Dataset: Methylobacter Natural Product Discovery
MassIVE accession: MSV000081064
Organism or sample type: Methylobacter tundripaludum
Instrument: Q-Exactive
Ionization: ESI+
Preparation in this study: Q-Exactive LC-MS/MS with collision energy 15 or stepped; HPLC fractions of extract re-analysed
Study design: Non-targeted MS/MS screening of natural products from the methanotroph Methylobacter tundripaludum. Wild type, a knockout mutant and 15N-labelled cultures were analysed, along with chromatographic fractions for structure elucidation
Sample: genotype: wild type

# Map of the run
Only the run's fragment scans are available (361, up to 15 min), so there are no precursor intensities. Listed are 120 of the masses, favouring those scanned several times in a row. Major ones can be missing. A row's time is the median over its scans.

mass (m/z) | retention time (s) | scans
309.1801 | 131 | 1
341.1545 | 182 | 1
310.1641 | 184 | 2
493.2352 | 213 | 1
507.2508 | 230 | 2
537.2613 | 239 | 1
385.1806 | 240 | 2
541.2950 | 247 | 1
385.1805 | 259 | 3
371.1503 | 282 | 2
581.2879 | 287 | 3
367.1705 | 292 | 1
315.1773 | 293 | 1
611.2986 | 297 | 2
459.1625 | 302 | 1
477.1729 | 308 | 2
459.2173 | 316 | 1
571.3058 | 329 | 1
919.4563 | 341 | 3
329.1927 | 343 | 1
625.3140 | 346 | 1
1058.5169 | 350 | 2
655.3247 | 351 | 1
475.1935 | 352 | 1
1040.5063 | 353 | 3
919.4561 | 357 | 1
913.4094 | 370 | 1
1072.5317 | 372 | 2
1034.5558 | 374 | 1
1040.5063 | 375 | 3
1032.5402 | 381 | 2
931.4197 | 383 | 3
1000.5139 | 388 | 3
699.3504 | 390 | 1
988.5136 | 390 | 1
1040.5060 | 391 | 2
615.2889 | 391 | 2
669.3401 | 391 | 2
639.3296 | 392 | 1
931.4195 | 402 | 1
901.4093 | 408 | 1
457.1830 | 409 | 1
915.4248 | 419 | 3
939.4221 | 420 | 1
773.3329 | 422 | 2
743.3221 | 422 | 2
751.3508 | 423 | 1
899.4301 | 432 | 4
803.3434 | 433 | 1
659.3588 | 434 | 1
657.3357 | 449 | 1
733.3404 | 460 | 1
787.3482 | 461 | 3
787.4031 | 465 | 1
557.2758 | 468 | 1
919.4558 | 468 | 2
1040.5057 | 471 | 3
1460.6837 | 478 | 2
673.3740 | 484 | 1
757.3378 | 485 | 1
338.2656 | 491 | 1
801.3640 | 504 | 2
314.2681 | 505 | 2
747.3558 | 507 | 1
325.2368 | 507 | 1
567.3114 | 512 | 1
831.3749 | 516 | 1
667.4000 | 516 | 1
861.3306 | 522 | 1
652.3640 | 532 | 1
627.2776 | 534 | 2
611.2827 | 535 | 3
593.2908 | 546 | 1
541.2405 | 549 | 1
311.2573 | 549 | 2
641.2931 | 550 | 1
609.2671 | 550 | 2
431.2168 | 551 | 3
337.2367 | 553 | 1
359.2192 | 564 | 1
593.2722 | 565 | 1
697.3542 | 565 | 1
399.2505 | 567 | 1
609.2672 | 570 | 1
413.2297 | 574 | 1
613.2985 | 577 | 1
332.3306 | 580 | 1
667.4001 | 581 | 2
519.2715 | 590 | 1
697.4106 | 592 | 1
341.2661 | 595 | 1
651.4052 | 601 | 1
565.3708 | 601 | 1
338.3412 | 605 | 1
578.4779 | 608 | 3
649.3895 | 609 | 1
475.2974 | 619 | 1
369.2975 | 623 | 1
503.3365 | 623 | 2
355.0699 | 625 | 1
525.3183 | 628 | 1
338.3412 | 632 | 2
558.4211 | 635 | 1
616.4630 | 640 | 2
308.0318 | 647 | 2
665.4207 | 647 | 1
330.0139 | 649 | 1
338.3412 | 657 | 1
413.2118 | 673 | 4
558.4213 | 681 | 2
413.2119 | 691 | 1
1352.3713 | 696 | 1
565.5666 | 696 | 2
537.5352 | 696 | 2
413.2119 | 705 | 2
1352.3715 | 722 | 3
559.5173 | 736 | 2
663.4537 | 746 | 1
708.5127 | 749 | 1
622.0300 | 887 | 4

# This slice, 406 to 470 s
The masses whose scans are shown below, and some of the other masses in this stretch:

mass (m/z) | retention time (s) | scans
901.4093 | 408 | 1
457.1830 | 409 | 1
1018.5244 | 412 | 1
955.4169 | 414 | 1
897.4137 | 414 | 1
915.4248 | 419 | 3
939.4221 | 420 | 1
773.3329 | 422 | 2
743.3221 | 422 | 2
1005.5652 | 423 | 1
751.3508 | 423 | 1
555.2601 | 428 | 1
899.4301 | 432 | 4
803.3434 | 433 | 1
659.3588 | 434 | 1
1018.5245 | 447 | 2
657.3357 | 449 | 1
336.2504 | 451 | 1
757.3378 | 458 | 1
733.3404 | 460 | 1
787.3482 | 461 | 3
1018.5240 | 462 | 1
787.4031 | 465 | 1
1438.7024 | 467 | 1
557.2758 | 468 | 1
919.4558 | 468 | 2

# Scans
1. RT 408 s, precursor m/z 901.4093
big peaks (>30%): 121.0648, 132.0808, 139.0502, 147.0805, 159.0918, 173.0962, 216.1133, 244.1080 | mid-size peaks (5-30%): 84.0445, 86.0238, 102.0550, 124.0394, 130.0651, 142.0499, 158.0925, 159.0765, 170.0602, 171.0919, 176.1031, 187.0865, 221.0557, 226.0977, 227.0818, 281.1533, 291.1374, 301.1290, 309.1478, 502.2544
Ion C45H57N8O12+, likely [M+H]+ of C45H56N8O12; structure open. (p = 0.73).
Peak formulas, by exact mass:
- m/z 309.1478 C20H21O3+
- m/z 281.1533 C19H21O2+
- m/z 244.1080 C13H14N3O2+
- m/z 227.0818 C13H11N2O2+
- m/z 226.0977 C13H12N3O+
- m/z 221.0557 C10H9N2O4+
- m/z 216.1133 C12H14N3O+
- m/z 187.0865 C11H11N2O+
- m/z 176.1031 C6H14N3O3+
- m/z 173.0962 C12H13O+
- m/z 171.0919 C11H11N2+
- m/z 170.0602 C11H8NO+
- m/z 159.0918 C10H11N2+
- m/z 159.0765 C6H11N2O3+
- m/z 158.0925 C6H12N3O2+
- m/z 147.0805 C10H11O+
- m/z 142.0499 C6H8NO3+
- m/z 139.0502 C6H7N2O2+
- m/z 132.0808 C9H10N+
- m/z 130.0651 C9H8N+
- m/z 124.0394 C6H6NO2+
- m/z 121.0648 C8H9O+
- m/z 102.0550 C4H8NO2+
- m/z 86.0238 C3H4NO2+
- m/z 84.0445 C4H6NO+

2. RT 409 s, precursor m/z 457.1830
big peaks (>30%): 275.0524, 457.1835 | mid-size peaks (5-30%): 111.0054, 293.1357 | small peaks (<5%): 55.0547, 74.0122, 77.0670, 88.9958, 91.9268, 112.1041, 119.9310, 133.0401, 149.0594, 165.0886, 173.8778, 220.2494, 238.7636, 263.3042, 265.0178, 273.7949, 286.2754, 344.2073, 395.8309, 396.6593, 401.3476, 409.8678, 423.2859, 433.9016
Best ion formula, uncertain: C23H30NaO8+. (p = 0.84).
Peak formulas, by exact mass:
- m/z 457.1835 precursor
- m/z 293.1357 C14H22NaO5+
- m/z 275.0524 C12H12NaO6+
- m/z 165.0886 C8H14NaO2+
- m/z 149.0594 C9H9O2+
- m/z 111.0054 C3H4NaO3+
- m/z 55.0547 C4H7+

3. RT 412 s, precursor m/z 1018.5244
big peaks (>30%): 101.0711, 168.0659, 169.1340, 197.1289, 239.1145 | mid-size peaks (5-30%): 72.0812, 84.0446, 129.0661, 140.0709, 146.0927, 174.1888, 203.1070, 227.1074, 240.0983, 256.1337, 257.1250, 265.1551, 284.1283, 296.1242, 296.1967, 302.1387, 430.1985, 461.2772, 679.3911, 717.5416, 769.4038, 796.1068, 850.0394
Fragments with one fitting formula: 169.1340 C9H17N2O+, 168.0659 C8H10NO3+, 140.0709 C7H10NO2+, 129.0661 C5H9N2O2+, 101.0711 C4H9N2O+, 84.0446 C4H6NO+, 72.0812 C4H10N+. Possible markers: 84.0446 (glutamate or glutamine fragment).

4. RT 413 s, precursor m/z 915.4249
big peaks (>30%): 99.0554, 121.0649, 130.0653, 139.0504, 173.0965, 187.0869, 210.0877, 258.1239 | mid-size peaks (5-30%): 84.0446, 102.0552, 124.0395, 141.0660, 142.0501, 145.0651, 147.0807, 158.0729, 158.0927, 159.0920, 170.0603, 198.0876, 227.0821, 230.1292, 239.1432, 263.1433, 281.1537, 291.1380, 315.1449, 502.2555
Ion C46H59N8O12+, likely [M+H]+ of C46H58N8O12; structure open. (p = 0.73).
Peak formulas, by exact mass:
- m/z 281.1537 C19H21O2+
- m/z 263.1433 C19H19O+
- m/z 258.1239 C14H16N3O2+
- m/z 239.1432 C17H19O+
- m/z 230.1292 C13H16N3O+
- m/z 227.0821 C13H11N2O2+
- m/z 210.0877 C9H12N3O3+
- m/z 198.0876 C8H12N3O3+
- m/z 187.0869 C11H11N2O+
- m/z 173.0965 C12H13O+
- m/z 170.0603 C11H8NO+
- m/z 159.0920 C10H11N2+
- m/z 158.0927 C6H12N3O2+
- m/z 147.0807 C10H11O+
- m/z 145.0651 C10H9O+
- m/z 142.0501 C6H8NO3+
- m/z 141.0660 C6H9N2O2+
- m/z 139.0504 C6H7N2O2+
- m/z 130.0653 C9H8N+
- m/z 124.0395 C6H6NO2+
- m/z 121.0649 C8H9O+
- m/z 102.0552 C4H8NO2+
- m/z 99.0554 C4H7N2O+
- m/z 84.0446 C4H6NO+

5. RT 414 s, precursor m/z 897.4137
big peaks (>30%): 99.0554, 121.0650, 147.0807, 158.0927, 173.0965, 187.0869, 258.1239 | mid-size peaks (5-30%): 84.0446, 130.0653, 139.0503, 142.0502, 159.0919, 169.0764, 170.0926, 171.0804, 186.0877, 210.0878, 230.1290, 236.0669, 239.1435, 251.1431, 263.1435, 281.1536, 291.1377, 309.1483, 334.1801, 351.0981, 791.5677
Best ion formula, uncertain: C46H57N8O11+. (p = 0.59).
Peak formulas, by exact mass:
- m/z 334.1801 C22H24NO2+
- m/z 309.1483 C20H21O3+
- m/z 281.1536 C19H21O2+
- m/z 263.1435 C19H19O+
- m/z 258.1239 C14H16N3O2+
- m/z 251.1431 C18H19O+
- m/z 239.1435 C17H19O+
- m/z 230.1290 C13H16N3O+
- m/z 210.0878 C9H12N3O3+
- m/z 187.0869 C11H11N2O+
- m/z 186.0877 C7H12N3O3+
- m/z 173.0965 C12H13O+
- m/z 171.0804 C12H11O+
- m/z 170.0926 C7H12N3O2+
- m/z 169.0764 C11H9N2+
- m/z 159.0919 C10H11N2+
- m/z 158.0927 C6H12N3O2+
- m/z 147.0807 C10H11O+
- m/z 142.0502 C6H8NO3+
- m/z 139.0503 C6H7N2O2+
- m/z 130.0653 C9H8N+
- m/z 121.0650 C8H9O+
- m/z 99.0554 C4H7N2O+
- m/z 84.0446 C4H6NO+

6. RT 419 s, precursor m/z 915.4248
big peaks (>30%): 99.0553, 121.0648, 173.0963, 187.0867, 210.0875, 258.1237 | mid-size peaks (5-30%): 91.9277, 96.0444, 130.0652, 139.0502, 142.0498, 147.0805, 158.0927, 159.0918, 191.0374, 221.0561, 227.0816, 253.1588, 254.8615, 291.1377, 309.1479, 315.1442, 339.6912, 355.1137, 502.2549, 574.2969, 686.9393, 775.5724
Ion C46H59N8O12+, likely [M+H]+ of C46H58N8O12; structure open. (p = 0.70).
Peak formulas, by exact mass:
- m/z 309.1479 C20H21O3+
- m/z 258.1237 C14H16N3O2+
- m/z 253.1588 C18H21O+
- m/z 227.0816 C13H11N2O2+
- m/z 210.0875 C9H12N3O3+
- m/z 187.0867 C11H11N2O+
- m/z 173.0963 C12H13O+
- m/z 159.0918 C10H11N2+
- m/z 158.0927 C6H12N3O2+
- m/z 147.0805 C10H11O+
- m/z 142.0498 C6H8NO3+
- m/z 139.0502 C6H7N2O2+
- m/z 130.0652 C9H8N+
- m/z 121.0648 C8H9O+
- m/z 99.0553 C4H7N2O+
- m/z 96.0444 C5H6NO+

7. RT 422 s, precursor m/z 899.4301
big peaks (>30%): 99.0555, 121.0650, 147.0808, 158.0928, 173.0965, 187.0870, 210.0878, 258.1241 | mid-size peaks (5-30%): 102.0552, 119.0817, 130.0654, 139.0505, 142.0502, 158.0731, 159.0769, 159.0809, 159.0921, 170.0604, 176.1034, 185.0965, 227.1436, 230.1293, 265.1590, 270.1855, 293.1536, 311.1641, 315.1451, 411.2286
Best ion formula, uncertain: C46H59N8O11+. (p = 0.56).
Peak formulas, by exact mass:
- m/z 311.1641 C20H23O3+
- m/z 293.1536 C20H21O2+
- m/z 270.1855 C18H24NO+
- m/z 265.1590 C19H21O+
- m/z 258.1241 C14H16N3O2+
- m/z 230.1293 C13H16N3O+
- m/z 227.1436 C16H19O+
- m/z 210.0878 C9H12N3O3+
- m/z 187.0870 C11H11N2O+
- m/z 185.0965 C13H13O+
- m/z 176.1034 C6H14N3O3+
- m/z 173.0965 C12H13O+
- m/z 170.0604 C11H8NO+
- m/z 159.0921 C10H11N2+
- m/z 159.0809 C11H11O+
- m/z 159.0769 C6H11N2O3+
- m/z 158.0928 C6H12N3O2+
- m/z 158.0731 C11H10O+•
- m/z 147.0808 C10H11O+
- m/z 142.0502 C6H8NO3+
- m/z 139.0505 C6H7N2O2+
- m/z 130.0654 C9H8N+
- m/z 121.0650 C8H9O+
- m/z 119.0817 C4H11N2O2+
- m/z 102.0552 C4H8NO2+
- m/z 99.0555 C4H7N2O+

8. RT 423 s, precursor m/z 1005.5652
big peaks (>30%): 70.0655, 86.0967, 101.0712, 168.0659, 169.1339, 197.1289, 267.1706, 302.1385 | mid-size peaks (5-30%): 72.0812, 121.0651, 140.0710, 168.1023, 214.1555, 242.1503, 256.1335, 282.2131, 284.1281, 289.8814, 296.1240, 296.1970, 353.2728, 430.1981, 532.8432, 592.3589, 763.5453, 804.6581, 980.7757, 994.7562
Fragments with one fitting formula: 169.1339 C9H17N2O+, 168.0659 C8H10NO3+, 140.0710 C7H10NO2+, 121.0651 C8H9O+, 101.0712 C4H9N2O+, 86.0967 C5H12N+, 72.0812 C4H10N+, 70.0655 C4H8N+. Possible markers: 86.0967 (leucine or isoleucine immonium), 70.0655 (proline immonium).

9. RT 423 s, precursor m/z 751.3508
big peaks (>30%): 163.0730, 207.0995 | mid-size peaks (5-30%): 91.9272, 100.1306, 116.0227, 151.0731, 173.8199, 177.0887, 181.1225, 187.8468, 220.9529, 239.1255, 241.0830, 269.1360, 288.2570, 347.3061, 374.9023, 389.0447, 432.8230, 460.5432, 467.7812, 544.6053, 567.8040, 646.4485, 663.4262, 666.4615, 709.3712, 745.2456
Best ion formula, uncertain: C36H56NaO15+. (p = 0.58).
Peak formulas, by exact mass:
- m/z 269.1360 C12H22NaO5+
- m/z 241.0830 C13H14NaO3+
- m/z 239.1255 C11H20NaO4+
- m/z 207.0995 C10H16NaO3+
- m/z 181.1225 C11H17O2+
- m/z 177.0887 C9H14NaO2+
- m/z 163.0730 C8H12NaO2+
- m/z 151.0731 C7H12NaO2+

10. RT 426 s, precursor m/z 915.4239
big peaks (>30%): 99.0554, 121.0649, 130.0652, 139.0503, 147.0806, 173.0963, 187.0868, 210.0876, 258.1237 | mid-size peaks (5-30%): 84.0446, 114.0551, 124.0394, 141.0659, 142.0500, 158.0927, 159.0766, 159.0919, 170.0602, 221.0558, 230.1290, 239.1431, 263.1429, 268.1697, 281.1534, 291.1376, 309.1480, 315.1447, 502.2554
Ion C46H59N8O12+, likely [M+H]+ of C46H58N8O12; structure open. (p = 0.73).
Peak formulas, by exact mass:
- m/z 309.1480 C20H21O3+
- m/z 281.1534 C19H21O2+
- m/z 268.1697 C18H22NO+
- m/z 263.1429 C19H19O+
- m/z 258.1237 C14H16N3O2+
- m/z 239.1431 C17H19O+
- m/z 230.1290 C13H16N3O+
- m/z 221.0558 C10H9N2O4+
- m/z 210.0876 C9H12N3O3+
- m/z 187.0868 C11H11N2O+
- m/z 173.0963 C12H13O+
- m/z 170.0602 C11H8NO+
- m/z 159.0919 C10H11N2+
- m/z 159.0766 C6H11N2O3+
- m/z 158.0927 C6H12N3O2+
- m/z 147.0806 C10H11O+
- m/z 142.0500 C6H8NO3+
- m/z 141.0659 C6H9N2O2+
- m/z 139.0503 C6H7N2O2+
- m/z 130.0652 C9H8N+
- m/z 124.0394 C6H6NO2+
- m/z 121.0649 C8H9O+
- m/z 114.0551 C5H8NO2+
- m/z 99.0554 C4H7N2O+
- m/z 84.0446 C4H6NO+

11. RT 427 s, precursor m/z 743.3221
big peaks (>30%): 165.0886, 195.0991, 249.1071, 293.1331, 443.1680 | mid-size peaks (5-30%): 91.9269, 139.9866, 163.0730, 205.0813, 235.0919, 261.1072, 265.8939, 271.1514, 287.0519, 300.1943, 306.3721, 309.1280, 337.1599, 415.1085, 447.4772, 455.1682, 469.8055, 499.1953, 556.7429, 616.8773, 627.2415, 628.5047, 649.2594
No annotation.

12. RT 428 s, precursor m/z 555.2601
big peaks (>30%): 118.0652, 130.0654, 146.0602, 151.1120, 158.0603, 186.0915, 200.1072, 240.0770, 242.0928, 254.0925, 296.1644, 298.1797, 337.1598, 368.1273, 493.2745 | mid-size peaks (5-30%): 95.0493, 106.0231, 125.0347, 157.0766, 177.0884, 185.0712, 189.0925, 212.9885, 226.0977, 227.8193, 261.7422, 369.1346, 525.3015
Ion C32H35N4O5+, likely [M+H]+ of C32H34N4O5; structure open. (p = 0.88).
Peak formulas, by exact mass:
- m/z 369.1346 C22H17N4O2+
- m/z 368.1273 C24H18NO3+
- m/z 337.1598 C25H21O+
- m/z 298.1797 C19H24NO2+
- m/z 296.1644 C19H22NO2+
- m/z 254.0925 C14H12N3O2+
- m/z 242.0928 C13H12N3O2+
- m/z 240.0770 C13H10N3O2+
- m/z 226.0977 C13H12N3O+
- m/z 200.1072 C13H14NO+
- m/z 186.0915 C12H12NO+
- m/z 185.0712 C11H9N2O+
- m/z 158.0603 C10H8NO+
- m/z 157.0766 C10H9N2+
- m/z 151.1120 C10H15O+
- m/z 146.0602 C9H8NO+
- m/z 130.0654 C9H8N+
- m/z 125.0347 C5H5N2O2+
- m/z 118.0652 C8H8N+
- m/z 95.0493 C6H7O+

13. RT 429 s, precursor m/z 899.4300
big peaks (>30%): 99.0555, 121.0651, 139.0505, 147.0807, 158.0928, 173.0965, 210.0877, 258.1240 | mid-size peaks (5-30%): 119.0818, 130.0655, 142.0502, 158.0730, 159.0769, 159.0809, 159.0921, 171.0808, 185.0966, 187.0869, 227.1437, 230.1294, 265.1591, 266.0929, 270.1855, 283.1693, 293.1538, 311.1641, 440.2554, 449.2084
Best ion formula, uncertain: C46H59N8O11+. (p = 0.56).
Peak formulas, by exact mass:
- m/z 311.1641 C20H23O3+
- m/z 293.1538 C20H21O2+
- m/z 283.1693 C19H23O2+
- m/z 270.1855 C18H24NO+
- m/z 266.0929 C15H12N3O2+
- m/z 265.1591 C19H21O+
- m/z 258.1240 C14H16N3O2+
- m/z 230.1294 C13H16N3O+
- m/z 227.1437 C16H19O+
- m/z 210.0877 C9H12N3O3+
- m/z 187.0869 C11H11N2O+
- m/z 185.0966 C13H13O+
- m/z 173.0965 C12H13O+
- m/z 171.0808 C12H11O+
- m/z 159.0921 C10H11N2+
- m/z 159.0809 C11H11O+
- m/z 159.0769 C6H11N2O3+
- m/z 158.0928 C6H12N3O2+
- m/z 158.0730 C11H10O+•
- m/z 147.0807 C10H11O+
- m/z 142.0502 C6H8NO3+
- m/z 139.0505 C6H7N2O2+
- m/z 130.0655 C9H8N+
- m/z 121.0651 C8H9O+
- m/z 119.0818 C4H11N2O2+
- m/z 99.0555 C4H7N2O+

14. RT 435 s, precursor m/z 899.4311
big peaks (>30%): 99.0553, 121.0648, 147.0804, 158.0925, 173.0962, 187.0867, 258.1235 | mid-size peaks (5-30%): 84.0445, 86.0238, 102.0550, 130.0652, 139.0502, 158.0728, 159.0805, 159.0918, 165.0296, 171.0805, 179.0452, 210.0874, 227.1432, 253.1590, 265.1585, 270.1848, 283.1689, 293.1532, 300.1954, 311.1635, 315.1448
Best ion formula, uncertain: C46H59N8O11+. (p = 0.56).
Peak formulas, by exact mass:
- m/z 311.1635 C20H23O3+
- m/z 300.1954 C19H26NO2+
- m/z 293.1532 C20H21O2+
- m/z 283.1689 C19H23O2+
- m/z 270.1848 C18H24NO+
- m/z 265.1585 C19H21O+
- m/z 258.1235 C14H16N3O2+
- m/z 253.1590 C18H21O+
- m/z 227.1432 C16H19O+
- m/z 210.0874 C9H12N3O3+
- m/z 187.0867 C11H11N2O+
- m/z 179.0452 C8H7N2O3+
- m/z 173.0962 C12H13O+
- m/z 171.0805 C12H11O+
- m/z 165.0296 C7H5N2O3+
- m/z 159.0918 C10H11N2+
- m/z 159.0805 C11H11O+
- m/z 158.0925 C6H12N3O2+
- m/z 158.0728 C11H10O+•
- m/z 147.0804 C10H11O+
- m/z 139.0502 C6H7N2O2+
- m/z 130.0652 C9H8N+
- m/z 121.0648 C8H9O+
- m/z 102.0550 C4H8NO2+
- m/z 99.0553 C4H7N2O+
- m/z 86.0238 C3H4NO2+
- m/z 84.0445 C4H6NO+

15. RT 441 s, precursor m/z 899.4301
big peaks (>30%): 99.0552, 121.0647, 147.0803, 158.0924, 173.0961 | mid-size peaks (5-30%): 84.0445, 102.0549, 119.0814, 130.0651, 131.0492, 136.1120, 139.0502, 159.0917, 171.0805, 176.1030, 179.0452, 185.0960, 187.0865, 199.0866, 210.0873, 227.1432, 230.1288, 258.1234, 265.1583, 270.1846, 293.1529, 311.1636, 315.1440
Best ion formula, uncertain: C46H59N8O11+. (p = 0.56).
Peak formulas, by exact mass:
- m/z 311.1636 C20H23O3+
- m/z 293.1529 C20H21O2+
- m/z 270.1846 C18H24NO+
- m/z 265.1583 C19H21O+
- m/z 258.1234 C14H16N3O2+
- m/z 230.1288 C13H16N3O+
- m/z 227.1432 C16H19O+
- m/z 210.0873 C9H12N3O3+
- m/z 199.0866 C12H11N2O+
- m/z 187.0865 C11H11N2O+
- m/z 185.0960 C13H13O+
- m/z 179.0452 C8H7N2O3+
- m/z 176.1030 C6H14N3O3+
- m/z 173.0961 C12H13O+
- m/z 171.0805 C12H11O+
- m/z 159.0917 C10H11N2+
- m/z 158.0924 C6H12N3O2+
- m/z 147.0803 C10H11O+
- m/z 139.0502 C6H7N2O2+
- m/z 136.1120 C9H14N+
- m/z 131.0492 C9H7O+
- m/z 130.0651 C9H8N+
- m/z 121.0647 C8H9O+
- m/z 119.0814 C4H11N2O2+
- m/z 102.0549 C4H8NO2+
- m/z 99.0552 C4H7N2O+
- m/z 84.0445 C4H6NO+

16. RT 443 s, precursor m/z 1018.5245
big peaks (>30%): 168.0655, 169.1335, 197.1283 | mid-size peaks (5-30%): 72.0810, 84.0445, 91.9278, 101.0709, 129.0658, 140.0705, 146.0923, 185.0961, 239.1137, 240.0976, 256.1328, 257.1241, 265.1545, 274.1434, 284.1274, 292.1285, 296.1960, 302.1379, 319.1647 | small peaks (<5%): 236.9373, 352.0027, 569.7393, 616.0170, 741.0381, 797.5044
Fragments with one fitting formula: 146.0923 C5H12N3O2+, 129.0658 C5H9N2O2+, 101.0709 C4H9N2O+, 84.0445 C4H6NO+, 72.0810 C4H10N+. Possible markers: 84.0445 (glutamate or glutamine fragment).

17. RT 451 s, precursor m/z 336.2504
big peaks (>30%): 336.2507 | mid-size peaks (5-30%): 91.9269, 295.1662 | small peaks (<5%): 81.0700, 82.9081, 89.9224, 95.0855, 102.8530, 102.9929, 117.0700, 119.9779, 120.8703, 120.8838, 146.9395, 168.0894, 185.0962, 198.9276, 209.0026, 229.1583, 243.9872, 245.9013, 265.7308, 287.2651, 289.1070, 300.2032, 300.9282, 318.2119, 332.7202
Fragments with one fitting formula: 117.0700 C9H9+, 95.0855 C7H11+, 81.0700 C6H9+.

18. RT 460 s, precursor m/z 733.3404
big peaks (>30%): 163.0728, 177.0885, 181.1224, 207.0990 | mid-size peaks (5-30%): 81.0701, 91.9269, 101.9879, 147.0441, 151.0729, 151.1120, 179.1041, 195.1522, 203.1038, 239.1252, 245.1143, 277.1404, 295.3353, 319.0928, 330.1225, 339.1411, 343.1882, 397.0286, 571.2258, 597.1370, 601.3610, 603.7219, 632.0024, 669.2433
Fragments with one fitting formula: 151.1120 C10H15O+, 81.0701 C6H9+. Candidate ion formulas, none certain: C36H54NaO14+, score 0.19.

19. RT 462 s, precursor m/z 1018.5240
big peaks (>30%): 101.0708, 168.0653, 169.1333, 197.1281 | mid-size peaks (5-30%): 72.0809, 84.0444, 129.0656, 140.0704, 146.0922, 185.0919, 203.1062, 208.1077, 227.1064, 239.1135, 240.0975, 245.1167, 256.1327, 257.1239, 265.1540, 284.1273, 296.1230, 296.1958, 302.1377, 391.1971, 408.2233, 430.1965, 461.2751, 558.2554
Fragments with one fitting formula: 146.0922 C5H12N3O2+, 129.0656 C5H9N2O2+, 101.0708 C4H9N2O+, 84.0444 C4H6NO+, 72.0809 C4H10N+. Possible markers: 84.0444 (glutamate or glutamine fragment).

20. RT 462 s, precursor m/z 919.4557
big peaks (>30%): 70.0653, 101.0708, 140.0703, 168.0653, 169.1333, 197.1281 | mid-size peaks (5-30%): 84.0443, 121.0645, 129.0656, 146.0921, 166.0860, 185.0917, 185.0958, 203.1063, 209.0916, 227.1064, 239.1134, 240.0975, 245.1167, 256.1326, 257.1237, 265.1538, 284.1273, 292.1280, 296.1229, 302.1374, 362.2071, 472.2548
Fragments with one fitting formula: 146.0921 C5H12N3O2+, 129.0656 C5H9N2O2+, 101.0708 C4H9N2O+, 84.0443 C4H6NO+, 70.0653 C4H8N+. Possible markers: 84.0443 (glutamate or glutamine fragment), 70.0653 (proline immonium).

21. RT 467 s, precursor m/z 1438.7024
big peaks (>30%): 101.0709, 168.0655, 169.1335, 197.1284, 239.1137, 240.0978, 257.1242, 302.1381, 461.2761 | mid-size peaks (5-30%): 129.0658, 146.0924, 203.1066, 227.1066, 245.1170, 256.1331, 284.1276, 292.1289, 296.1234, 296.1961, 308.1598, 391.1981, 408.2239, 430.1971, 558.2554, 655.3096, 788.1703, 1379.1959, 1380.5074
Fragments with one fitting formula: 146.0924 C5H12N3O2+, 129.0658 C5H9N2O2+, 101.0709 C4H9N2O+.

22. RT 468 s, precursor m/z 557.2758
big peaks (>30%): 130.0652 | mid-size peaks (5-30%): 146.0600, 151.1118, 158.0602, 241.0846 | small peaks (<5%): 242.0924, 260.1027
Best ion formula, uncertain: C32H37N4O5+. (p = 0.60).
Peak formulas, by exact mass:
- m/z 260.1027 C13H14N3O3+
- m/z 242.0924 C13H12N3O2+
- m/z 241.0846 C13H11N3O2+•
- m/z 158.0602 C10H8NO+
- m/z 151.1118 C10H15O+
- m/z 146.0600 C9H8NO+
- m/z 130.0652 C9H8N+

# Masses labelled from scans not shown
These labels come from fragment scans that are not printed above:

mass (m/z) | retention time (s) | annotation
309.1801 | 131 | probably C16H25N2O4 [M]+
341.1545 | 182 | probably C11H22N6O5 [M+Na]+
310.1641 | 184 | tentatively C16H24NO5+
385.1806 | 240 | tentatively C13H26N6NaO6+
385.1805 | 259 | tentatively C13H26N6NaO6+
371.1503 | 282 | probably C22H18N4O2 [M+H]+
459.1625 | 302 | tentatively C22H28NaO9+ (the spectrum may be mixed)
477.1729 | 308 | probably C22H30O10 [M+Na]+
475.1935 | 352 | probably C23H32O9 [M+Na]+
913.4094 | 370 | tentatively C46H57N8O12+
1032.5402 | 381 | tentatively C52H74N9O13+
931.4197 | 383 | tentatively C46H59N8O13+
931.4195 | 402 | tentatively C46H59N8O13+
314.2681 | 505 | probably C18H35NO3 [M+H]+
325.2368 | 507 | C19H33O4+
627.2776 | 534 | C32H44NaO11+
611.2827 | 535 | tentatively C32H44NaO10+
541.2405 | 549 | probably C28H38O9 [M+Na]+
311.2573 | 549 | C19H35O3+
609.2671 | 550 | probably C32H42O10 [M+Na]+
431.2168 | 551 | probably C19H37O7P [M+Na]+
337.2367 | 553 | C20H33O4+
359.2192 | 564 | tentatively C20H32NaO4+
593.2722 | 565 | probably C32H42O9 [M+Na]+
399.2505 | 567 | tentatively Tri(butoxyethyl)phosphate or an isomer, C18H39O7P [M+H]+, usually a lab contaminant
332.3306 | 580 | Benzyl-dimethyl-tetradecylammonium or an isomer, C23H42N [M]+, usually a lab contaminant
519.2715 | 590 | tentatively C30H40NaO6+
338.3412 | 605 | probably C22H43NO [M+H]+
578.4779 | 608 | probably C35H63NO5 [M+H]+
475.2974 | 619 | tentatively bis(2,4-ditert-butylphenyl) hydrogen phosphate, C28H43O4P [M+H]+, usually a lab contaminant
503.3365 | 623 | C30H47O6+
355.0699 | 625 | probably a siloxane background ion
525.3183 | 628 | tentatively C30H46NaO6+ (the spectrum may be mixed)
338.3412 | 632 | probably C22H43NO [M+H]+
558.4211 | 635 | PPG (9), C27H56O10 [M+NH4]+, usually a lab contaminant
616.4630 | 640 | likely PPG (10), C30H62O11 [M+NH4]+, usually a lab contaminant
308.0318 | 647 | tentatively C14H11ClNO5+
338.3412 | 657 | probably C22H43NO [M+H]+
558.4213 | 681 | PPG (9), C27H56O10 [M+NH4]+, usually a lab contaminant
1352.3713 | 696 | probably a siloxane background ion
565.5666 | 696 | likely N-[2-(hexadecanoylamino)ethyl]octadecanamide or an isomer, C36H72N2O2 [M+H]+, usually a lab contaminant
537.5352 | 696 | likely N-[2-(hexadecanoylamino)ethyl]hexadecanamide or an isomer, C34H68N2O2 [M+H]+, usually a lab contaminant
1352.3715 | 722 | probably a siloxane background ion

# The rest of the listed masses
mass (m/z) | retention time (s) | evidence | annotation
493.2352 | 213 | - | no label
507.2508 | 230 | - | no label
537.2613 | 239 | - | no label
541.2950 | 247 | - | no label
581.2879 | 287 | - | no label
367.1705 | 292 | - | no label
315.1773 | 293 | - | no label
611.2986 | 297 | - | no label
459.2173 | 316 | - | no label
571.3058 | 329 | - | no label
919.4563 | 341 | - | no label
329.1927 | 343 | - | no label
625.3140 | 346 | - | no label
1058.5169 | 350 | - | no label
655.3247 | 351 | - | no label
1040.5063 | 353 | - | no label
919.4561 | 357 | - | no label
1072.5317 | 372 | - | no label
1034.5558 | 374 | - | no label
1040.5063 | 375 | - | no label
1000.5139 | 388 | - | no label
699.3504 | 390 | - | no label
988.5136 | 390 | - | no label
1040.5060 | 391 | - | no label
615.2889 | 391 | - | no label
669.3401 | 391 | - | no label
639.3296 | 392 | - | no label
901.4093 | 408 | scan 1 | probably C45H56N8O12 [M+H]+
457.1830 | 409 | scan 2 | tentatively C23H30NaO8+
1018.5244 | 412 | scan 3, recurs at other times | no label (perhaps background, or a peak's tail)
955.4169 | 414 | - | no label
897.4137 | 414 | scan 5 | tentatively C46H57N8O11+
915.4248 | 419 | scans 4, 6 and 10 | probably C46H58N8O12 [M+H]+
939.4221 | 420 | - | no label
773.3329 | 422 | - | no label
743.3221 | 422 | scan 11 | no label
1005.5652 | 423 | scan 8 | no label
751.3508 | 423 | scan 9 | tentatively C36H56NaO15+
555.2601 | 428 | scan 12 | probably C32H34N4O5 [M+H]+
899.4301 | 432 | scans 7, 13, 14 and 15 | tentatively C46H59N8O11+
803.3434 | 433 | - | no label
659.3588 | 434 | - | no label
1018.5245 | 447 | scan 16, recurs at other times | no label (perhaps background, or a peak's tail)
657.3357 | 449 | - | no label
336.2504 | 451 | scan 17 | no label
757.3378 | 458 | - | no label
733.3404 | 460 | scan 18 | no label
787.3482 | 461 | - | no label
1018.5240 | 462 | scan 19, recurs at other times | no label (perhaps background, or a peak's tail)
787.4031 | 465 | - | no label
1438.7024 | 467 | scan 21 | no label
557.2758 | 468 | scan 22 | tentatively C32H37N4O5+
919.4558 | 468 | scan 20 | no label
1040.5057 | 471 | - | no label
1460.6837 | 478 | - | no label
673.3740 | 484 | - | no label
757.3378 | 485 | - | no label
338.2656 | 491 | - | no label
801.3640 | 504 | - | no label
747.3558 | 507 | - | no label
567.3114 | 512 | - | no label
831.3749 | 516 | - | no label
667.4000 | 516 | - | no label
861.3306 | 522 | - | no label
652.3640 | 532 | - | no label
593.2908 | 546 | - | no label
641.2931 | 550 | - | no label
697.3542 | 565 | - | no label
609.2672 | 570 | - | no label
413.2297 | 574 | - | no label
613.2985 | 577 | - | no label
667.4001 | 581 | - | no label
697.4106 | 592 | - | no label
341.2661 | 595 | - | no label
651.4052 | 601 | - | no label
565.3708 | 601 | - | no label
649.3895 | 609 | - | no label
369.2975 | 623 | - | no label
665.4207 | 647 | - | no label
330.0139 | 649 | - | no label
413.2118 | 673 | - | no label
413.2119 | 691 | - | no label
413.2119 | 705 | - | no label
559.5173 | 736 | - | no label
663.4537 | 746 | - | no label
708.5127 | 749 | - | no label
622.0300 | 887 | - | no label